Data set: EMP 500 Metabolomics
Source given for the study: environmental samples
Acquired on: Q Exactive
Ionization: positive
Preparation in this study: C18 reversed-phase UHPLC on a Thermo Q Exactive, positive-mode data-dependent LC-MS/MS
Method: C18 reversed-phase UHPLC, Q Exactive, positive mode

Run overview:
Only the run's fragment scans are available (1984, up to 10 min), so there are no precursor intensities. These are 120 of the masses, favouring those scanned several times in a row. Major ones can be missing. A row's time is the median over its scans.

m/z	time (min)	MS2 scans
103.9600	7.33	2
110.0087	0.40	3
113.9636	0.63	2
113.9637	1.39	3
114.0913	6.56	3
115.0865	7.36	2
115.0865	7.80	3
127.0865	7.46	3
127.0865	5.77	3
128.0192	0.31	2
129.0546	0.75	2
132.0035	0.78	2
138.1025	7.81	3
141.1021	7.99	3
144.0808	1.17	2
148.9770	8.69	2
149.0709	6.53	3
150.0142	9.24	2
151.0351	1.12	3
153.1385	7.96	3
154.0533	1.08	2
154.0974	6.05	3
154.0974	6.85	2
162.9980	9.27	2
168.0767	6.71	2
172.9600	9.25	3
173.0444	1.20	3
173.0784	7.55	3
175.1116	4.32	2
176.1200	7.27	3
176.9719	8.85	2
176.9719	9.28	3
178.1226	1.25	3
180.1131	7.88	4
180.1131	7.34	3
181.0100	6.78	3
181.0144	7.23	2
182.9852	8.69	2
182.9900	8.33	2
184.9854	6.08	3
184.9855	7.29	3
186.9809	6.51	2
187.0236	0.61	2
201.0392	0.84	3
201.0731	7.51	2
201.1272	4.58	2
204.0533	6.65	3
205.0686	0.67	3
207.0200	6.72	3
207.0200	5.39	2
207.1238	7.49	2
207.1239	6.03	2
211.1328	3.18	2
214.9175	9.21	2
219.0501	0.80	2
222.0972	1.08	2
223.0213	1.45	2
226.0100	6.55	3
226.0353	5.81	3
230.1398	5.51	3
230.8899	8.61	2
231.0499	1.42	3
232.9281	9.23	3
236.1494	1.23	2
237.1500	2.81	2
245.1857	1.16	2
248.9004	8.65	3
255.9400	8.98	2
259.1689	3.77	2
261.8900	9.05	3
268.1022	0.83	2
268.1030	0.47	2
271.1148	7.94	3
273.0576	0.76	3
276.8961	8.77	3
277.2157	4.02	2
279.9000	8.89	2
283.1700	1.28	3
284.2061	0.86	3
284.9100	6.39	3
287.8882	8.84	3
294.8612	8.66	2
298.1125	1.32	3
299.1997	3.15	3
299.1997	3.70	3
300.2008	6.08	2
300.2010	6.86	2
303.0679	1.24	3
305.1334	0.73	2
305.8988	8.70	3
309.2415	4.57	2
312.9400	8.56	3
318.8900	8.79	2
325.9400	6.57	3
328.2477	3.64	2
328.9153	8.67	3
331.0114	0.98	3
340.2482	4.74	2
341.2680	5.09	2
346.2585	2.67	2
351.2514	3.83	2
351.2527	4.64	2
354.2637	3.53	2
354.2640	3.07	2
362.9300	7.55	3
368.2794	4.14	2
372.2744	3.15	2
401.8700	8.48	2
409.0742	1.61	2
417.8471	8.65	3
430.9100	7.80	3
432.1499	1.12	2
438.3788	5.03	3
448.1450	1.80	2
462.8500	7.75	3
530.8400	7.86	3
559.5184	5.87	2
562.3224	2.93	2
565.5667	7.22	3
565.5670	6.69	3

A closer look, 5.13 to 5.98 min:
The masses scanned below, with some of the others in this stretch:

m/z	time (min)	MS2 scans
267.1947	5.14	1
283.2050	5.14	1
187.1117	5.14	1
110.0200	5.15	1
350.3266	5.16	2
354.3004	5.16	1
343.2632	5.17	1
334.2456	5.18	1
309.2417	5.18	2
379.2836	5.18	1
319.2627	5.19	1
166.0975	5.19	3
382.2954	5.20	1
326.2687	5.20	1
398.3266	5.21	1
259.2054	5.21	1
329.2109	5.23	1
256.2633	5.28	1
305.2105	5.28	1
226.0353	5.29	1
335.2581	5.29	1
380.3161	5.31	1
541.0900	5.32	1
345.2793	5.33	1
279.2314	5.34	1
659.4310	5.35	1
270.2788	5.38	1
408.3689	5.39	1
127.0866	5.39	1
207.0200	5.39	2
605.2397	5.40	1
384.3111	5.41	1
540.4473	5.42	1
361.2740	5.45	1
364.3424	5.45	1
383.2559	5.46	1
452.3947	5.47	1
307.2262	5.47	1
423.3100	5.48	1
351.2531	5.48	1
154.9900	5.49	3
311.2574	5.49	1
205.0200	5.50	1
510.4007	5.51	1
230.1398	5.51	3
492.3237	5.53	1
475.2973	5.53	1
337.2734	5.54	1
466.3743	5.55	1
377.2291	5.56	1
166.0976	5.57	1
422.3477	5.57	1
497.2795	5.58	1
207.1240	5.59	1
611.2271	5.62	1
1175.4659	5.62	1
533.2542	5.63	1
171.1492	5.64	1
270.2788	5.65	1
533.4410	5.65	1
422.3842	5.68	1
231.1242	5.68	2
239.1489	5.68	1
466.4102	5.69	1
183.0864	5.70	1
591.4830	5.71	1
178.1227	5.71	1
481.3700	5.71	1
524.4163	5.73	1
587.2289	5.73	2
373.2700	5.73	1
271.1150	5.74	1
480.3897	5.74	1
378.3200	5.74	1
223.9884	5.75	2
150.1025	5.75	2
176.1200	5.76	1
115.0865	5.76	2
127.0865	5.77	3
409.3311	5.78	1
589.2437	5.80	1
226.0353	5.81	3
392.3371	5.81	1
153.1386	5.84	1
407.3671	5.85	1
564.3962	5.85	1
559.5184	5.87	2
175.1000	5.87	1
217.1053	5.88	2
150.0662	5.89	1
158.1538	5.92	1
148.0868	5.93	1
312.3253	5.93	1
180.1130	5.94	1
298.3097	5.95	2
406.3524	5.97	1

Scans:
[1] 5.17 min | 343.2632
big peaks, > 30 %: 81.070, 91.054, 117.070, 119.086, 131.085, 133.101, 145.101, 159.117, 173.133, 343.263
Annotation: Composition C23H35O2+; not identified further.
Assigned peaks:
  m/z 343.263 precursor
  m/z 173.133 C13H17+
  m/z 159.117 C12H15+
  m/z 145.101 C11H13+
  m/z 133.101 C10H13+
  m/z 131.085 C10H11+
  m/z 119.086 C9H11+
  m/z 117.070 C9H9+
  m/z 91.054 C7H7+
  m/z 81.070 C6H9+

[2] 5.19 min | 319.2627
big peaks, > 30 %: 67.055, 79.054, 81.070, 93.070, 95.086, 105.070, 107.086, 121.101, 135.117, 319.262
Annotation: Composition C21H35O2+; not identified further.
Assigned peaks:
  m/z 319.262 precursor
  m/z 135.117 C10H15+
  m/z 121.101 C9H13+
  m/z 107.086 C8H11+
  m/z 105.070 C8H9+
  m/z 95.086 C7H11+
  m/z 93.070 C7H9+
  m/z 81.070 C6H9+
  m/z 79.054 C6H7+
  m/z 67.055 C5H7+

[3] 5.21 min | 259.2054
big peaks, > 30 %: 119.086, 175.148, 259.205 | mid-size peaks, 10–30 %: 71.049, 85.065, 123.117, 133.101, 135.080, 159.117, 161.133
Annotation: Composition C18H27O+; not identified further. Likely class: Prenol lipids.
Assigned peaks:
  m/z 259.205 precursor
  m/z 175.148 C13H19+
  m/z 161.133 C12H17+
  m/z 159.117 C12H15+
  m/z 135.080 C9H11O+
  m/z 133.101 C10H13+
  m/z 123.117 C9H15+
  m/z 119.086 C9H11+
  m/z 85.065 C5H9O+
  m/z 71.049 C4H7O+

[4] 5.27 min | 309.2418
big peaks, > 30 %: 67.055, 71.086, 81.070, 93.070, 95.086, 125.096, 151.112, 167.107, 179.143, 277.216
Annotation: Composition C19H33O3+; not identified further. Likely class: Fatty Acyls.
Assigned peaks:
  m/z 277.216 C18H29O2+
  m/z 179.143 C12H19O+
  m/z 167.107 C10H15O2+
  m/z 151.112 C10H15O+
  m/z 125.096 C8H13O+
  m/z 95.086 C7H11+
  m/z 93.070 C7H9+
  m/z 81.070 C6H9+
  m/z 71.086 C5H11+
  m/z 67.055 C5H7+

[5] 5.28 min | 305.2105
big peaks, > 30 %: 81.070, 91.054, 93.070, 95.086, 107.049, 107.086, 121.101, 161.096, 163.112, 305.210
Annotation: Composition C19H29O3+; not identified further.
Assigned peaks:
  m/z 305.210 precursor
  m/z 163.112 C11H15O+
  m/z 161.096 C11H13O+
  m/z 121.101 C9H13+
  m/z 107.086 C8H11+
  m/z 107.049 C7H7O+
  m/z 95.086 C7H11+
  m/z 93.070 C7H9+
  m/z 91.054 C7H7+
  m/z 81.070 C6H9+

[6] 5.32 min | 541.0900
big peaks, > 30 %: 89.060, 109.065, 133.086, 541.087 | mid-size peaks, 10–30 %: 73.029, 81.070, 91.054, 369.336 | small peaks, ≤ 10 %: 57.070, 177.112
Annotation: Fragments with one fitting formula: 133.086 C6H13O3+, 91.054 C7H7+, 89.060 C4H9O2+, 81.070 C6H9+, 73.029 C3H5O2+, 57.070 C4H9+. Commonly read as 133.086 (polyethylene glycol unit), 89.060 (polyethylene glycol unit), though other structures fit. Tentative formulas, best first: C15H25O21+ 0.09.

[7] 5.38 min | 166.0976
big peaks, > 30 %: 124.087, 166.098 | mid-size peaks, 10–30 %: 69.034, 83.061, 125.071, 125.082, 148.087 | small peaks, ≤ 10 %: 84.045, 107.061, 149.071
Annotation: Ion C8H12N3O+, likely [M+H]+ of C8H11N3O; structure open.
Assigned peaks:
  m/z 166.098 precursor
  m/z 149.071 C8H9N2O+
  m/z 148.087 C8H10N3+
  m/z 125.071 C6H9N2O+
  m/z 124.087 C6H10N3+
  m/z 107.061 C6H7N2+
  m/z 84.045 C4H6NO+
  m/z 83.061 C4H7N2+
  m/z 69.034 C4H5O+
Candidates for C8H11N3O [M+H]+, with the chance of each:
  N-(2,5-dimethylpyrimidin-4-yl)acetamide, CC(=O)Nc1nc(C)ncc1C (in silico), p=0.09
  CC(=O)Nc1cnc(C)nc1C (in silico), p=0.04
  CC(=O)Nc1nc(C)cnc1C (in silico), p=0.04
  not listed, p=0.83

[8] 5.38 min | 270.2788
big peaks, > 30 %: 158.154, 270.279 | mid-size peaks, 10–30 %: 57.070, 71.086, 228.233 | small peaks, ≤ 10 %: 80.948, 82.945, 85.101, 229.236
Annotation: Ion C17H36NO+, likely [M+H]+ of C17H35NO; structure open.
Assigned peaks:
  m/z 270.279 precursor
  m/z 228.233 C14H30NO+
  m/z 158.154 C9H20NO+
  m/z 85.101 C6H13+
  m/z 71.086 C5H11+
  m/z 57.070 C4H9+

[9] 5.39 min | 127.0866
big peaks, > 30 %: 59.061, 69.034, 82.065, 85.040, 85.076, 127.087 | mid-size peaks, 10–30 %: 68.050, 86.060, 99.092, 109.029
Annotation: Composition C6H11N2O+; not identified further.
Assigned peaks:
  m/z 127.087 precursor
  m/z 99.092 C5H11N2+
  m/z 86.060 C4H8NO+
  m/z 85.076 C4H9N2+
  m/z 85.040 C3H5N2O+
  m/z 82.065 C5H8N+
  m/z 69.034 C4H5O+
  m/z 68.050 C4H6N+
  m/z 59.061 C2H7N2+

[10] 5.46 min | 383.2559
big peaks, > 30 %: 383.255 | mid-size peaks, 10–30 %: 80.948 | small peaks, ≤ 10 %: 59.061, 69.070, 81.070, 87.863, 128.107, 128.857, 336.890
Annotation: Tentative composition C23H36NaO3+. Another ion of the same compound would help confirm this.

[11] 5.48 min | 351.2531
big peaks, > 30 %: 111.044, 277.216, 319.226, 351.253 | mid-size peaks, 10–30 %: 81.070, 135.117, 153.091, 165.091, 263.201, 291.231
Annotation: Composition C21H35O4+; not identified further.
Assigned peaks:
  m/z 351.253 precursor
  m/z 319.226 C20H31O3+
  m/z 291.231 C19H31O2+
  m/z 277.216 C18H29O2+
  m/z 263.201 C17H27O2+
  m/z 165.091 C10H13O2+
  m/z 153.091 C9H13O2+
  m/z 135.117 C10H15+
  m/z 111.044 C6H7O2+
  m/z 81.070 C6H9+

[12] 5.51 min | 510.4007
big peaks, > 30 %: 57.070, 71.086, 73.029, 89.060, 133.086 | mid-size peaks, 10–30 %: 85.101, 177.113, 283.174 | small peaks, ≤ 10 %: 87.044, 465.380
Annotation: Ion C26H56NO8+, likely [M+NH4]+ of C26H52O8; structure open.
Assigned peaks:
  m/z 465.380 C25H53O7+
  m/z 177.113 C8H17O4+
  m/z 133.086 C6H13O3+
  m/z 89.060 C4H9O2+
  m/z 87.044 C4H7O2+
  m/z 85.101 C6H13+
  m/z 73.029 C3H5O2+
  m/z 71.086 C5H11+
  m/z 57.070 C4H9+
Candidates for C26H52O8 [M+NH4]+, with the chance of each:
  CCCCCCCCCCCCCOCCOCCOCCOCCOCCOCCOC=O (in silico), p=0.05
  CCCCCCCCCCCCCC(=O)OCCOCCOCCOCCOCCOCCO, p=0.05
  not listed, p=0.90

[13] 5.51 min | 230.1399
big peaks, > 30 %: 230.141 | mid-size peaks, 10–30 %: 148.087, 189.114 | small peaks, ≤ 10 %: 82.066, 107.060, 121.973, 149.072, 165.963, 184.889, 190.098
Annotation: Composition C12H16N5+; not identified further.
Assigned peaks:
  m/z 230.141 precursor
  m/z 189.114 C10H13N4+
  m/z 148.087 C8H10N3+
  m/z 107.060 C6H7N2+
  m/z 82.066 C5H8N+

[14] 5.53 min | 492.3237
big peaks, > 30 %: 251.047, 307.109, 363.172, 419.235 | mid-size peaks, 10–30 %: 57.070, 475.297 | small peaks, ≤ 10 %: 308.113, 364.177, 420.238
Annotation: [M+NH4]+ of C28H43O4P; best candidate, uncertain: bis(2,4-ditert-butylphenyl) hydrogen phosphate, CC(C)(C)c1ccc(OP(=O)(O)Oc2ccc(C(C)(C)C)cc2C(C)(C)C)c(C(C)(C)C)c1.
Assigned peaks:
  m/z 475.297 C28H44O4P+
  m/z 419.235 C24H36O4P+
  m/z 363.172 C20H28O4P+
  m/z 307.109 C16H20O4P+
  m/z 251.047 C12H12O4P+
  m/z 57.070 C4H9+
Candidates for C28H43O4P [M+NH4]+, with the chance of each:
  bis(2,4-ditert-butylphenyl) hydrogen phosphate, CC(C)(C)c1ccc(OP(=O)(O)Oc2ccc(C(C)(C)C)cc2C(C)(C)C)c(C(C)(C)C)c1, p=0.64
  bis(2,6-ditert-butylphenyl) hydrogen phosphate, CC(C)(C)c1cccc(C(C)(C)C)c1OP(=O)(O)Oc1c(C(C)(C)C)cccc1C(C)(C)C, p=0.04
  bis(3,5-ditert-butylphenyl) hydrogen phosphate, CC(C)(C)c1cc(OP(=O)(O)Oc2cc(C(C)(C)C)cc(C(C)(C)C)c2)cc(C(C)(C)C)c1, p=0.03
  not listed, p=0.29

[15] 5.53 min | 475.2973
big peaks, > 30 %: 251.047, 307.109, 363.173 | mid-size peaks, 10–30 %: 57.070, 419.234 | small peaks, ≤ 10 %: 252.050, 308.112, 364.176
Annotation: Appears at about the same time as scan 14, and the two masses fit one molecule, C28H43O4P, as [M+NH4]+ there and [M+H]+ here. The ion is then C28H44O4P+.
Assigned peaks:
  m/z 419.234 C24H36O4P+
  m/z 363.173 C20H28O4P+
  m/z 307.109 C16H20O4P+
  m/z 251.047 C12H12O4P+
  m/z 57.070 C4H9+

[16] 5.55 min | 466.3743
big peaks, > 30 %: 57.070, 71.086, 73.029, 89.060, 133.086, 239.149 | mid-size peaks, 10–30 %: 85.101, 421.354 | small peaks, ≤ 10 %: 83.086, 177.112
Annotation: Ion C24H52NO7+, likely [M+NH4]+ of C24H48O7; structure open.
Assigned peaks:
  m/z 421.354 C23H49O6+
  m/z 239.149 C10H23O6+
  m/z 85.101 C6H13+
  m/z 83.086 C6H11+
  m/z 73.029 C3H5O2+
  m/z 71.086 C5H11+
  m/z 57.070 C4H9+
Candidates for C24H48O7 [M+NH4]+, with the chance of each:
  CCCCCCCCCCCCCC(=O)OCCOCCOCCOCCOCCO, p=0.07
  CCCCCCCCCCCCCOCCOCCOCCOCCOCCOC=O (in silico), p=0.07
  CCCCCCCCCCCCOCCOCCOCCOCCOCCOC(C)=O, p=0.04
  not listed, p=0.82

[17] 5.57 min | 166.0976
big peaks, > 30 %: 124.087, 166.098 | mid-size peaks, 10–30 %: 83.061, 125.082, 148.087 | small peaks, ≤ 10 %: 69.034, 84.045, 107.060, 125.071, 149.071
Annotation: Composition C8H12N3O+; not identified further.
Assigned peaks:
  m/z 166.098 precursor
  m/z 149.071 C8H9N2O+
  m/z 148.087 C8H10N3+
  m/z 125.071 C6H9N2O+
  m/z 124.087 C6H10N3+
  m/z 107.060 C6H7N2+
  m/z 84.045 C4H6NO+
  m/z 83.061 C4H7N2+
  m/z 69.034 C4H5O+

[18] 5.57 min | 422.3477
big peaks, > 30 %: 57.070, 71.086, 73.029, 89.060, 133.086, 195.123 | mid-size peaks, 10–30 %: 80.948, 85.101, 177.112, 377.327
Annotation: Ion C22H48NO6+, likely [M+NH4]+ of C22H44O6; structure open. Likely class: Carboxylic acids and derivatives.
Assigned peaks:
  m/z 377.327 C21H45O5+
  m/z 195.123 C8H19O5+
  m/z 85.101 C6H13+
  m/z 73.029 C3H5O2+
  m/z 71.086 C5H11+
  m/z 57.070 C4H9+
Candidates for C22H44O6 [M+NH4]+, with the chance of each:
  CCCCCCCCCCCCCOCCOCCOCCOCCOC=O (in silico), p=0.20
  not listed, p=0.80

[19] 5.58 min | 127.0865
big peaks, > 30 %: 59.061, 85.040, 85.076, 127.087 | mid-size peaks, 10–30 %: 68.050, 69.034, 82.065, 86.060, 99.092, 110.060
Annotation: Composition C6H11N2O+; not identified further.
Assigned peaks:
  m/z 127.087 precursor
  m/z 110.060 C6H8NO+
  m/z 99.092 C5H11N2+
  m/z 86.060 C4H8NO+
  m/z 85.076 C4H9N2+
  m/z 85.040 C3H5N2O+
  m/z 82.065 C5H8N+
  m/z 69.034 C4H5O+
  m/z 68.050 C4H6N+
  m/z 59.061 C2H7N2+

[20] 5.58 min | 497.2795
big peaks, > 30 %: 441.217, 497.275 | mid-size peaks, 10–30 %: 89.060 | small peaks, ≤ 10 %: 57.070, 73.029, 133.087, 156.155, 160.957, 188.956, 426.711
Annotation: Comes out with scan 14, and together they fit one molecule, C28H43O4P, as [M+NH4]+ there and [M+Na]+ here. From this scan alone: Mass differences fit C4H8 to 441.217. Fragments with one fitting formula: 133.087 C6H13O3+, 89.060 C4H9O2+, 73.029 C3H5O2+, 57.070 C4H9+. Commonly read as 133.087 (polyethylene glycol unit), 89.060 (polyethylene glycol unit), though other structures fit.

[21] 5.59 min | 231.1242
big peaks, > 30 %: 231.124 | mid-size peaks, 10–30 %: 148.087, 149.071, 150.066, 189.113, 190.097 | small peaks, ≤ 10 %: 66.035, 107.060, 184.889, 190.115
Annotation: Composition C12H15N4O+; not identified further.
Assigned peaks:
  m/z 231.124 precursor
  m/z 190.097 C10H12N3O+
  m/z 189.113 C10H13N4+
  m/z 150.066 C7H8N3O+
  m/z 149.071 C8H9N2O+
  m/z 148.087 C8H10N3+
  m/z 107.060 C6H7N2+
  m/z 66.035 C4H4N+

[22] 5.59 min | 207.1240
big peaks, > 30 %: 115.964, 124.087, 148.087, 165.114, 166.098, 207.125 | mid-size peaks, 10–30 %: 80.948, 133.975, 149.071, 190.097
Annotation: Composition C10H15N4O+; not identified further.
Assigned peaks:
  m/z 207.125 precursor
  m/z 190.097 C10H12N3O+
  m/z 166.098 C8H12N3O+
  m/z 165.114 C8H13N4+
  m/z 149.071 C8H9N2O+
  m/z 148.087 C8H10N3+
  m/z 124.087 C6H10N3+

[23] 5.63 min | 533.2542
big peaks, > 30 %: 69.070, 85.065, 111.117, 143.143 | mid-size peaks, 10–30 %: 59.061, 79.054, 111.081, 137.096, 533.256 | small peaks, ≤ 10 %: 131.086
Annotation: Ion C33H33N4O3+, likely [M+H]+ of C33H32N4O3; structure open. This scan alone may not settle the call.
Assigned peaks:
  m/z 533.256 precursor
  m/z 143.143 C9H19O+
  m/z 137.096 C9H13O+
  m/z 131.086 C10H11+
  m/z 111.117 C8H15+
  m/z 111.081 C7H11O+
  m/z 85.065 C5H9O+
  m/z 79.054 C6H7+
  m/z 69.070 C5H9+
  m/z 59.061 C2H7N2+

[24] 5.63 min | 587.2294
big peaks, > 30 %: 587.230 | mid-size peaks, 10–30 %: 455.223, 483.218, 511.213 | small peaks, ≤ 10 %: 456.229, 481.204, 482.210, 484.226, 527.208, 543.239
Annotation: Ion C35H31N4O5+, likely [M+H]+ of C35H30N4O5; structure open. Likely class: Tetrapyrroles and derivatives.
Assigned peaks:
  m/z 587.230 precursor
  m/z 543.239 C34H31N4O3+
  m/z 527.208 C33H27N4O3+
  m/z 511.213 C33H27N4O2+
  m/z 481.204 C32H25N4O+
Candidates for C35H30N4O5 [M+H]+, with the chance of each:
  C=CC1=C(C)c2cc3[nH]c(c(C=CC(=O)O)c3C)c3c4nc(cc5[nH]c(cc1n2)c(C)c5C=C)C(C)=C4C(=O)C3C(=O)OC, p=0.44
  not listed, p=0.56

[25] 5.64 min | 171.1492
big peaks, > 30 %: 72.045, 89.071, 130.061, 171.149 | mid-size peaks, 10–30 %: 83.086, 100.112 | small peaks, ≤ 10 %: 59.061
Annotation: Ion C9H19N2O+, likely [M+H]+ of C9H18N2O; structure open.
Assigned peaks:
  m/z 171.149 precursor
  m/z 100.112 C6H14N+
  m/z 89.071 C3H9N2O+
  m/z 83.086 C6H11+
  m/z 72.045 C3H6NO+
  m/z 59.061 C2H7N2+
Candidates for C9H18N2O [M+H]+, with the chance of each:
  3-amino-N-cyclohexylpropanamide, NCCC(=O)NC1CCCCC1, p=0.21
  3-amino-N-(1-methylcyclopentyl)propanamide, CC1(NC(=O)CCN)CCCC1, p=0.05
  2-amino-N-cyclohexylpropanamide, CC(N)C(=O)NC1CCCCC1, p=0.03
  3-Cyclohexyl-1,1-dimethylurea, CN(C)C(=O)NC1CCCCC1, p=0.03
  not listed, p=0.68

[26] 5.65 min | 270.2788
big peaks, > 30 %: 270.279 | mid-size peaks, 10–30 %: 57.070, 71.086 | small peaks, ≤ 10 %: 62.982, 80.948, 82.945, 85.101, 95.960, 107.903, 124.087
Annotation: Composition C17H36NO+; not identified further.
Assigned peaks:
  m/z 270.279 precursor
  m/z 85.101 C6H13+
  m/z 71.086 C5H11+
  m/z 57.070 C4H9+

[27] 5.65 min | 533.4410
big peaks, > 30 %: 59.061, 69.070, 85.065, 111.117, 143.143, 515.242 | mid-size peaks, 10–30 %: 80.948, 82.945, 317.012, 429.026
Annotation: Fragments with one fitting formula: 111.117 C8H15+, 85.065 C5H9O+, 69.070 C5H9+, 59.061 C2H7N2+.

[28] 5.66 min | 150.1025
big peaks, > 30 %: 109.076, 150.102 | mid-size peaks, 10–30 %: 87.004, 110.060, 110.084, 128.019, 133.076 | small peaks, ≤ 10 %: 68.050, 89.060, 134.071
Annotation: Composition C8H12N3+; not identified further.
Assigned peaks:
  m/z 150.102 precursor
  m/z 134.071 C7H8N3+
  m/z 133.076 C8H9N2+
  m/z 109.076 C6H9N2+
  m/z 68.050 C4H6N+

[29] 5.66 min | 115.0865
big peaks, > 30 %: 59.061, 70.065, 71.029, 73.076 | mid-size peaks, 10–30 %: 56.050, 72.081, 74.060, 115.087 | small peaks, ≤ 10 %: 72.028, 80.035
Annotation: Ion C5H11N2O+, likely [M+H]+ of C5H10N2O; structure open.
Assigned peaks:
  m/z 115.087 precursor
  m/z 74.060 C3H8NO+
  m/z 73.076 C3H9N2+
  m/z 72.081 C4H10N+
  m/z 70.065 C4H8N+
  m/z 59.061 C2H7N2+
  m/z 56.050 C3H6N+
Candidates for C5H10N2O [M+H]+, with the chance of each:
  N-(1-aminopropylidene)acetamide, CCC(N)=NC(C)=O, p=0.06
  N-ethanimidoyl-N-methylacetamide, CC(=N)N(C)C(C)=O, p=0.05
  not listed, p=0.89

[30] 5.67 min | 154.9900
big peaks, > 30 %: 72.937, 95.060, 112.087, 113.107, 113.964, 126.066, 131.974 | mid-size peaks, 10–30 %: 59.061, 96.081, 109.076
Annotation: Probably not a sample metabolite as such: iron adduct ion, FeC4H7N2O+. This scan alone may not settle the call.

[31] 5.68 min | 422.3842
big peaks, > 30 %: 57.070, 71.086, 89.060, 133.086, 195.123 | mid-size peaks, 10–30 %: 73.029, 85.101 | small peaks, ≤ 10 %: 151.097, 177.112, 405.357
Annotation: [M+NH4]+ of C23H48O5; probably 2-[2-[2-(2-pentadecoxyethoxy)ethoxy]ethoxy]ethanol, CCCCCCCCCCCCCCCOCCOCCOCCOCCO or a near isomer.
Assigned peaks:
  m/z 405.357 C23H49O5+
  m/z 195.123 C8H19O5+
  m/z 151.097 C6H15O4+
  m/z 85.101 C6H13+
  m/z 73.029 C3H5O2+
  m/z 71.086 C5H11+
  m/z 57.070 C4H9+

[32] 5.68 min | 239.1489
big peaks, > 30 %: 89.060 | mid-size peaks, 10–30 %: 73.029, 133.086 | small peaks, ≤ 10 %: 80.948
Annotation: [M+H]+ of C10H22O6: pentaethylene glycol, OCCOCCOCCOCCOCCO.
Assigned peaks:
  m/z 133.086 C6H13O3+ (*CCOCCOCCO)
  m/z 89.060 C4H9O2+ (*CCOCCO)
  m/z 73.029 C3H5O2+
Candidates for C10H22O6 [M+H]+, with the chance of each:
  pentaethylene glycol, OCCOCCOCCOCCOCCO, p=0.91
  not listed, p=0.09

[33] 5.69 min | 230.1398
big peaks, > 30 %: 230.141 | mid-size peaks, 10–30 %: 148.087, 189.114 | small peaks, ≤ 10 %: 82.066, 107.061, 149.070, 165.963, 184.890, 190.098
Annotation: Composition C12H16N5+; not identified further.
Assigned peaks:
  m/z 230.141 precursor
  m/z 189.114 C10H13N4+
  m/z 149.070 C6H7N5+•
  m/z 148.087 C8H10N3+
  m/z 107.061 C6H7N2+
  m/z 82.066 C5H8N+

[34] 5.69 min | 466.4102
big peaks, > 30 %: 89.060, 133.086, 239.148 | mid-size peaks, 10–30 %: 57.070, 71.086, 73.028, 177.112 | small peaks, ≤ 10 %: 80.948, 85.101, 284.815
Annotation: [M+NH4]+ of C25H52O6; a weak lead is CCCCCCCCCCCCCCCOCCOCCOCCOCCOCCO or something close to it.
Assigned peaks:
  m/z 239.148 C10H23O6+
  m/z 85.101 C6H13+
  m/z 73.028 C3H5O2+
  m/z 71.086 C5H11+
  m/z 57.070 C4H9+

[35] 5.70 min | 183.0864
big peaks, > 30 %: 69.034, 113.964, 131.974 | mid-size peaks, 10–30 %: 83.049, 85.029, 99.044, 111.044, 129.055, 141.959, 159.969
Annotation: Ion C6H15O6+, likely [M+H]+ of C6H14O6; structure open.
Assigned peaks:
  m/z 129.055 C6H9O3+
  m/z 111.044 C6H7O2+
  m/z 99.044 C5H7O2+
  m/z 85.029 C4H5O2+
  m/z 83.049 C5H7O+
  m/z 69.034 C4H5O+
Candidates for C6H14O6 [M+H]+, with the chance of each:
  Mannitol, OCC(O)C(O)C(O)C(O)CO, p=0.47
  not listed, p=0.53

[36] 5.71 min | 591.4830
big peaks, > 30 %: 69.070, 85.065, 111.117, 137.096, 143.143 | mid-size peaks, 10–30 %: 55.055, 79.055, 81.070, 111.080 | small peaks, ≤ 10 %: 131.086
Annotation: Tentative formulas, best first: C33H67O8+ 0.83. Top candidate: [M+H]+ of C33H66O8. Assuming C33H67O8+: fragment formulas: 143.143 C9H19O+, 137.096 C9H13O+, 131.086 C10H11+, 111.117 C8H15+, 111.080 C7H11O+, 85.065 C5H9O+, 81.070 C6H9+, 79.055 C6H7+, 69.070 C5H9+, 55.055 C4H7+.

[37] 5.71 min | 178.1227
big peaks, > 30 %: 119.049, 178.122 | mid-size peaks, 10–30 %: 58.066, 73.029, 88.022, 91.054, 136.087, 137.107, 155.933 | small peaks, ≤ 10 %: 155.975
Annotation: Composition C11H16NO+; not identified further.
Assigned peaks:
  m/z 178.122 precursor
  m/z 119.049 C8H7O+
  m/z 91.054 C7H7+
  m/z 58.066 C3H8N+
Candidates for C11H16NO [M]+, with the chance of each:
  trimethyl(phenacyl)azanium, C[N+](C)(C)CC(=O)c1ccccc1, p=0.40
  (2-formylphenyl)methyl-trimethylazanium, C[N+](C)(C)Cc1ccccc1C=O, p=0.14
  (3-formylphenyl)methyl-trimethylazanium, C[N+](C)(C)Cc1cccc(C=O)c1, p=0.10
  (4-formylphenyl)methyl-trimethylazanium, C[N+](C)(C)Cc1ccc(C=O)cc1, p=0.03
  not listed, p=0.33

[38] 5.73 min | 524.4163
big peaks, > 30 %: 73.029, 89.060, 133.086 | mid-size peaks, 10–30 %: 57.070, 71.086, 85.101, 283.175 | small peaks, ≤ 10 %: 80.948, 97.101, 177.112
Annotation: Ion C27H58NO8+, likely [M+NH4]+ of C27H54O8; structure open.
Assigned peaks:
  m/z 283.175 C12H27O7+
  m/z 97.101 C7H13+
  m/z 85.101 C6H13+
  m/z 73.029 C3H5O2+
  m/z 71.086 C5H11+
  m/z 57.070 C4H9+
Candidates for C27H54O8 [M+NH4]+, with the chance of each:
  CCCCCCCCCCCCCCOCCOCCOCCOCCOCCOCCOC=O (in silico), p=0.14
  not listed, p=0.86

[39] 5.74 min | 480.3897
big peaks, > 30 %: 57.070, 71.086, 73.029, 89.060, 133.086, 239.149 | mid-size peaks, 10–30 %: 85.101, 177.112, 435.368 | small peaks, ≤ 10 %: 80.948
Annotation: Ion C25H54NO7+, likely [M+NH4]+ of C25H50O7; structure open.
Assigned peaks:
  m/z 435.368 C24H51O6+
  m/z 239.149 C10H23O6+
  m/z 85.101 C6H13+
  m/z 73.029 C3H5O2+
  m/z 71.086 C5H11+
  m/z 57.070 C4H9+
Candidates for C25H50O7 [M+NH4]+, with the chance of each:
  CCCCCCCCCCCCCCOCCOCCOCCOCCOCCOC=O (in silico), p=0.11
  CCCCCCCCCCCCCOCCOCCOCCOCCOCCOC(C)=O, p=0.05
  not listed, p=0.84

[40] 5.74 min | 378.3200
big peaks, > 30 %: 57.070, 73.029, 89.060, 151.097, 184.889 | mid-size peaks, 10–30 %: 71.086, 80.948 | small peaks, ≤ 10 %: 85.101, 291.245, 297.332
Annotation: Ion C20H44NO5+, likely [M+NH4]+ of C20H40O5; structure open.
Assigned peaks:
  m/z 151.097 C6H15O4+
  m/z 85.101 C6H13+
  m/z 73.029 C3H5O2+
  m/z 71.086 C5H11+
  m/z 57.070 C4H9+
Candidates for C20H40O5 [M+NH4]+, with the chance of each:
  CCCCCCCCCCCCCOCCOCCOCCOC=O (in silico), p=0.17
  not listed, p=0.83

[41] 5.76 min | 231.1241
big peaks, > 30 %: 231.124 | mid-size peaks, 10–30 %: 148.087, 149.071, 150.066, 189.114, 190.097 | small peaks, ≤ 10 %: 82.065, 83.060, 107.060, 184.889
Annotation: Composition C12H15N4O+; not identified further.
Assigned peaks:
  m/z 231.124 precursor
  m/z 190.097 C10H12N3O+
  m/z 189.114 C10H13N4+
  m/z 150.066 C7H8N3O+
  m/z 149.071 C8H9N2O+
  m/z 148.087 C8H10N3+
  m/z 107.060 C6H7N2+
  m/z 83.060 C4H7N2+
  m/z 82.065 C5H8N+

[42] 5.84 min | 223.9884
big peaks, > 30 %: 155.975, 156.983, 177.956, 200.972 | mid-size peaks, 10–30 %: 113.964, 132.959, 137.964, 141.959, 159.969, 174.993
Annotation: Reads as inorganic or metal-containing ion.

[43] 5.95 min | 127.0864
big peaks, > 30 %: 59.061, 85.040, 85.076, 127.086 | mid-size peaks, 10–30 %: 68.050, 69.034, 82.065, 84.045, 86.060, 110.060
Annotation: Composition C6H11N2O+; not identified further.
Assigned peaks:
  m/z 127.086 precursor
  m/z 110.060 C6H8NO+
  m/z 86.060 C4H8NO+
  m/z 85.076 C4H9N2+
  m/z 85.040 C3H5N2O+
  m/z 84.045 C4H6NO+
  m/z 82.065 C5H8N+
  m/z 69.034 C4H5O+
  m/z 68.050 C4H6N+
  m/z 59.061 C2H7N2+

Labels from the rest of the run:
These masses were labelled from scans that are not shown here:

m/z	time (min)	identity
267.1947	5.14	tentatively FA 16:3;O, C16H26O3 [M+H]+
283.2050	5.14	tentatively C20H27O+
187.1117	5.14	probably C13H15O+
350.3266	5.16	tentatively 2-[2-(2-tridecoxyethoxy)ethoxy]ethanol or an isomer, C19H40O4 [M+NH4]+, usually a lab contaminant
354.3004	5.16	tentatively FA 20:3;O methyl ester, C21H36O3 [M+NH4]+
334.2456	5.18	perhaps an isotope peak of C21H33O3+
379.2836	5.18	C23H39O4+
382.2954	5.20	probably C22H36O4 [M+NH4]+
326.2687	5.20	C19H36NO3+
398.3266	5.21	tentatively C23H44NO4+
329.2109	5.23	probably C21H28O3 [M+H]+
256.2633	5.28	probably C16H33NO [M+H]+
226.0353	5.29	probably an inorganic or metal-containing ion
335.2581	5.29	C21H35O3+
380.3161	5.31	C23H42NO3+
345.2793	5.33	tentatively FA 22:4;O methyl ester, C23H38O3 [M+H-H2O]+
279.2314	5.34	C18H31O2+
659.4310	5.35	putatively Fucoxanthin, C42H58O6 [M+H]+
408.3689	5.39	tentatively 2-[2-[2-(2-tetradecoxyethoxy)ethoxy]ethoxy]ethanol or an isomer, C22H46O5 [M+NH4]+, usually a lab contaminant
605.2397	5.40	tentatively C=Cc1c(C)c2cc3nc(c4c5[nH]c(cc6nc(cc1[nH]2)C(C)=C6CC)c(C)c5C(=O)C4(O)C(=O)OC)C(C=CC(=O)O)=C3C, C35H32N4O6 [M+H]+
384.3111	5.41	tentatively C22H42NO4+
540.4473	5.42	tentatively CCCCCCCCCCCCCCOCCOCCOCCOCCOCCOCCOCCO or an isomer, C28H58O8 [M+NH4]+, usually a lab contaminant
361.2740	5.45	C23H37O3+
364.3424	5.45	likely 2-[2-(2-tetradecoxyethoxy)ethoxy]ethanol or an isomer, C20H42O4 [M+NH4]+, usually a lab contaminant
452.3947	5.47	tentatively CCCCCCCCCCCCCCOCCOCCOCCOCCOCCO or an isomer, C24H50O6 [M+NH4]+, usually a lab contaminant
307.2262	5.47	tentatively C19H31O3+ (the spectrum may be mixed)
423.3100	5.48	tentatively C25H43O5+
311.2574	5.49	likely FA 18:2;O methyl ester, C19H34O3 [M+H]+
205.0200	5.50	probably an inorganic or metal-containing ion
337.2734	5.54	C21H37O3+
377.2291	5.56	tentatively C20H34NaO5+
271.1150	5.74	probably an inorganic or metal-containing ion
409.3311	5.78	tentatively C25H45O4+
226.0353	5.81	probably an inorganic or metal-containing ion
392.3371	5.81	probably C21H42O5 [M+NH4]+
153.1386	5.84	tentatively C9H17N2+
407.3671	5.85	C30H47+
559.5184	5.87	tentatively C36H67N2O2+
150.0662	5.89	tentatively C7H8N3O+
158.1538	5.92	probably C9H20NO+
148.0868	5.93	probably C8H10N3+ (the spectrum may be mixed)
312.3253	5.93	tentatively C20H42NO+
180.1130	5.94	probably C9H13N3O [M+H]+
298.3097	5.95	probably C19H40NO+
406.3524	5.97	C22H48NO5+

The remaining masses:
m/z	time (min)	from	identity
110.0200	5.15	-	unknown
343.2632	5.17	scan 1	C23H35O2+
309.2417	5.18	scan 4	C19H33O3+
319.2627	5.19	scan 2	C21H35O2+
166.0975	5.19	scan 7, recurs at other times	probably C8H11N3O [M+H]+ (perhaps background, or a peak's tail)
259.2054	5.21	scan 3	C18H27O+
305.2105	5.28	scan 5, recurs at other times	C19H29O3+ (perhaps background, or a peak's tail)
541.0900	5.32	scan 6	unknown
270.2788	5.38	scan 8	probably C17H35NO [M+H]+
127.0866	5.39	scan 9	C6H11N2O+
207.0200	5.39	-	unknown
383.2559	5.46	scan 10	tentatively C23H36NaO3+
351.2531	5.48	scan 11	C21H35O4+
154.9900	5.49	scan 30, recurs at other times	probably an iron adduct ion (perhaps background, or a peak's tail)
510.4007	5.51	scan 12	probably C26H52O8 [M+NH4]+
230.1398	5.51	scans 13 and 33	C12H16N5+
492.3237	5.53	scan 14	tentatively bis(2,4-ditert-butylphenyl) hydrogen phosphate, C28H43O4P [M+NH4]+, usually a lab contaminant
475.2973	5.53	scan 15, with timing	probably [M+H]+ of the molecule that gives 492.3237 (C28H43O4P), usually a lab contaminant
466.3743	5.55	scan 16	probably C24H48O7 [M+NH4]+
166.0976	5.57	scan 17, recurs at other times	C8H12N3O+ (perhaps background, or a peak's tail)
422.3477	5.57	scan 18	probably C22H44O6 [M+NH4]+
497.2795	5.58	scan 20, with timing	probably [M+Na]+ of the molecule that gives 492.3237 (C28H43O4P), usually a lab contaminant
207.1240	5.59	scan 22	C10H15N4O+
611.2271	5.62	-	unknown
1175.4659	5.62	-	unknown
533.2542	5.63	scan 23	probably C33H32N4O3 [M+H]+
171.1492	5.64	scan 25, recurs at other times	probably C9H18N2O [M+H]+ (perhaps background, or a peak's tail)
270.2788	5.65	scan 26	C17H36NO+
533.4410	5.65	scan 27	unknown
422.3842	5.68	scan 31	likely 2-[2-[2-(2-pentadecoxyethoxy)ethoxy]ethoxy]ethanol or an isomer, C23H48O5 [M+NH4]+, usually a lab contaminant
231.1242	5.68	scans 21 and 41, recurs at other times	C12H15N4O+ (perhaps background, or a peak's tail)
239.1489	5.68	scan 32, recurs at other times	pentaethylene glycol, C10H22O6 [M+H]+, usually a lab contaminant (perhaps background, or a peak's tail)
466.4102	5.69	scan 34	tentatively CCCCCCCCCCCCCCCOCCOCCOCCOCCOCCO or an isomer, C25H52O6 [M+NH4]+, usually a lab contaminant
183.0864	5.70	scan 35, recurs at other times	probably C6H14O6 [M+H]+ (perhaps background, or a peak's tail)
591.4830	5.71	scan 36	unknown
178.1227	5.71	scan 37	C11H16NO+
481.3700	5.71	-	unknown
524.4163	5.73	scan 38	probably C27H54O8 [M+NH4]+
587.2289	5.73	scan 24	probably C35H30N4O5 [M+H]+
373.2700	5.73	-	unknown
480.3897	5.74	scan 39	probably C25H50O7 [M+NH4]+
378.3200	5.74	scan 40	probably C20H40O5 [M+NH4]+
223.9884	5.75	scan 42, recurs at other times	probably an inorganic or metal-containing ion (perhaps background, or a peak's tail)
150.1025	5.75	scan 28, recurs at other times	C8H12N3+ (perhaps background, or a peak's tail)
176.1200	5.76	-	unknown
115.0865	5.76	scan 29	probably C5H10N2O [M+H]+
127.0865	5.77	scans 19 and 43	C6H11N2O+
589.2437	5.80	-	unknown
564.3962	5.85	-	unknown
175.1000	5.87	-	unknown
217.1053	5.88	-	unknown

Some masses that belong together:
- At 5.53 min, 3 masses probably come from one molecule, tentatively bis(2,4-ditert-butylphenyl) hydrogen phosphate (C28H43O4P), usually a lab contaminant: 492.3237 [M+NH4]+, 475.2973 [M+H]+ and 497.2795 [M+Na]+.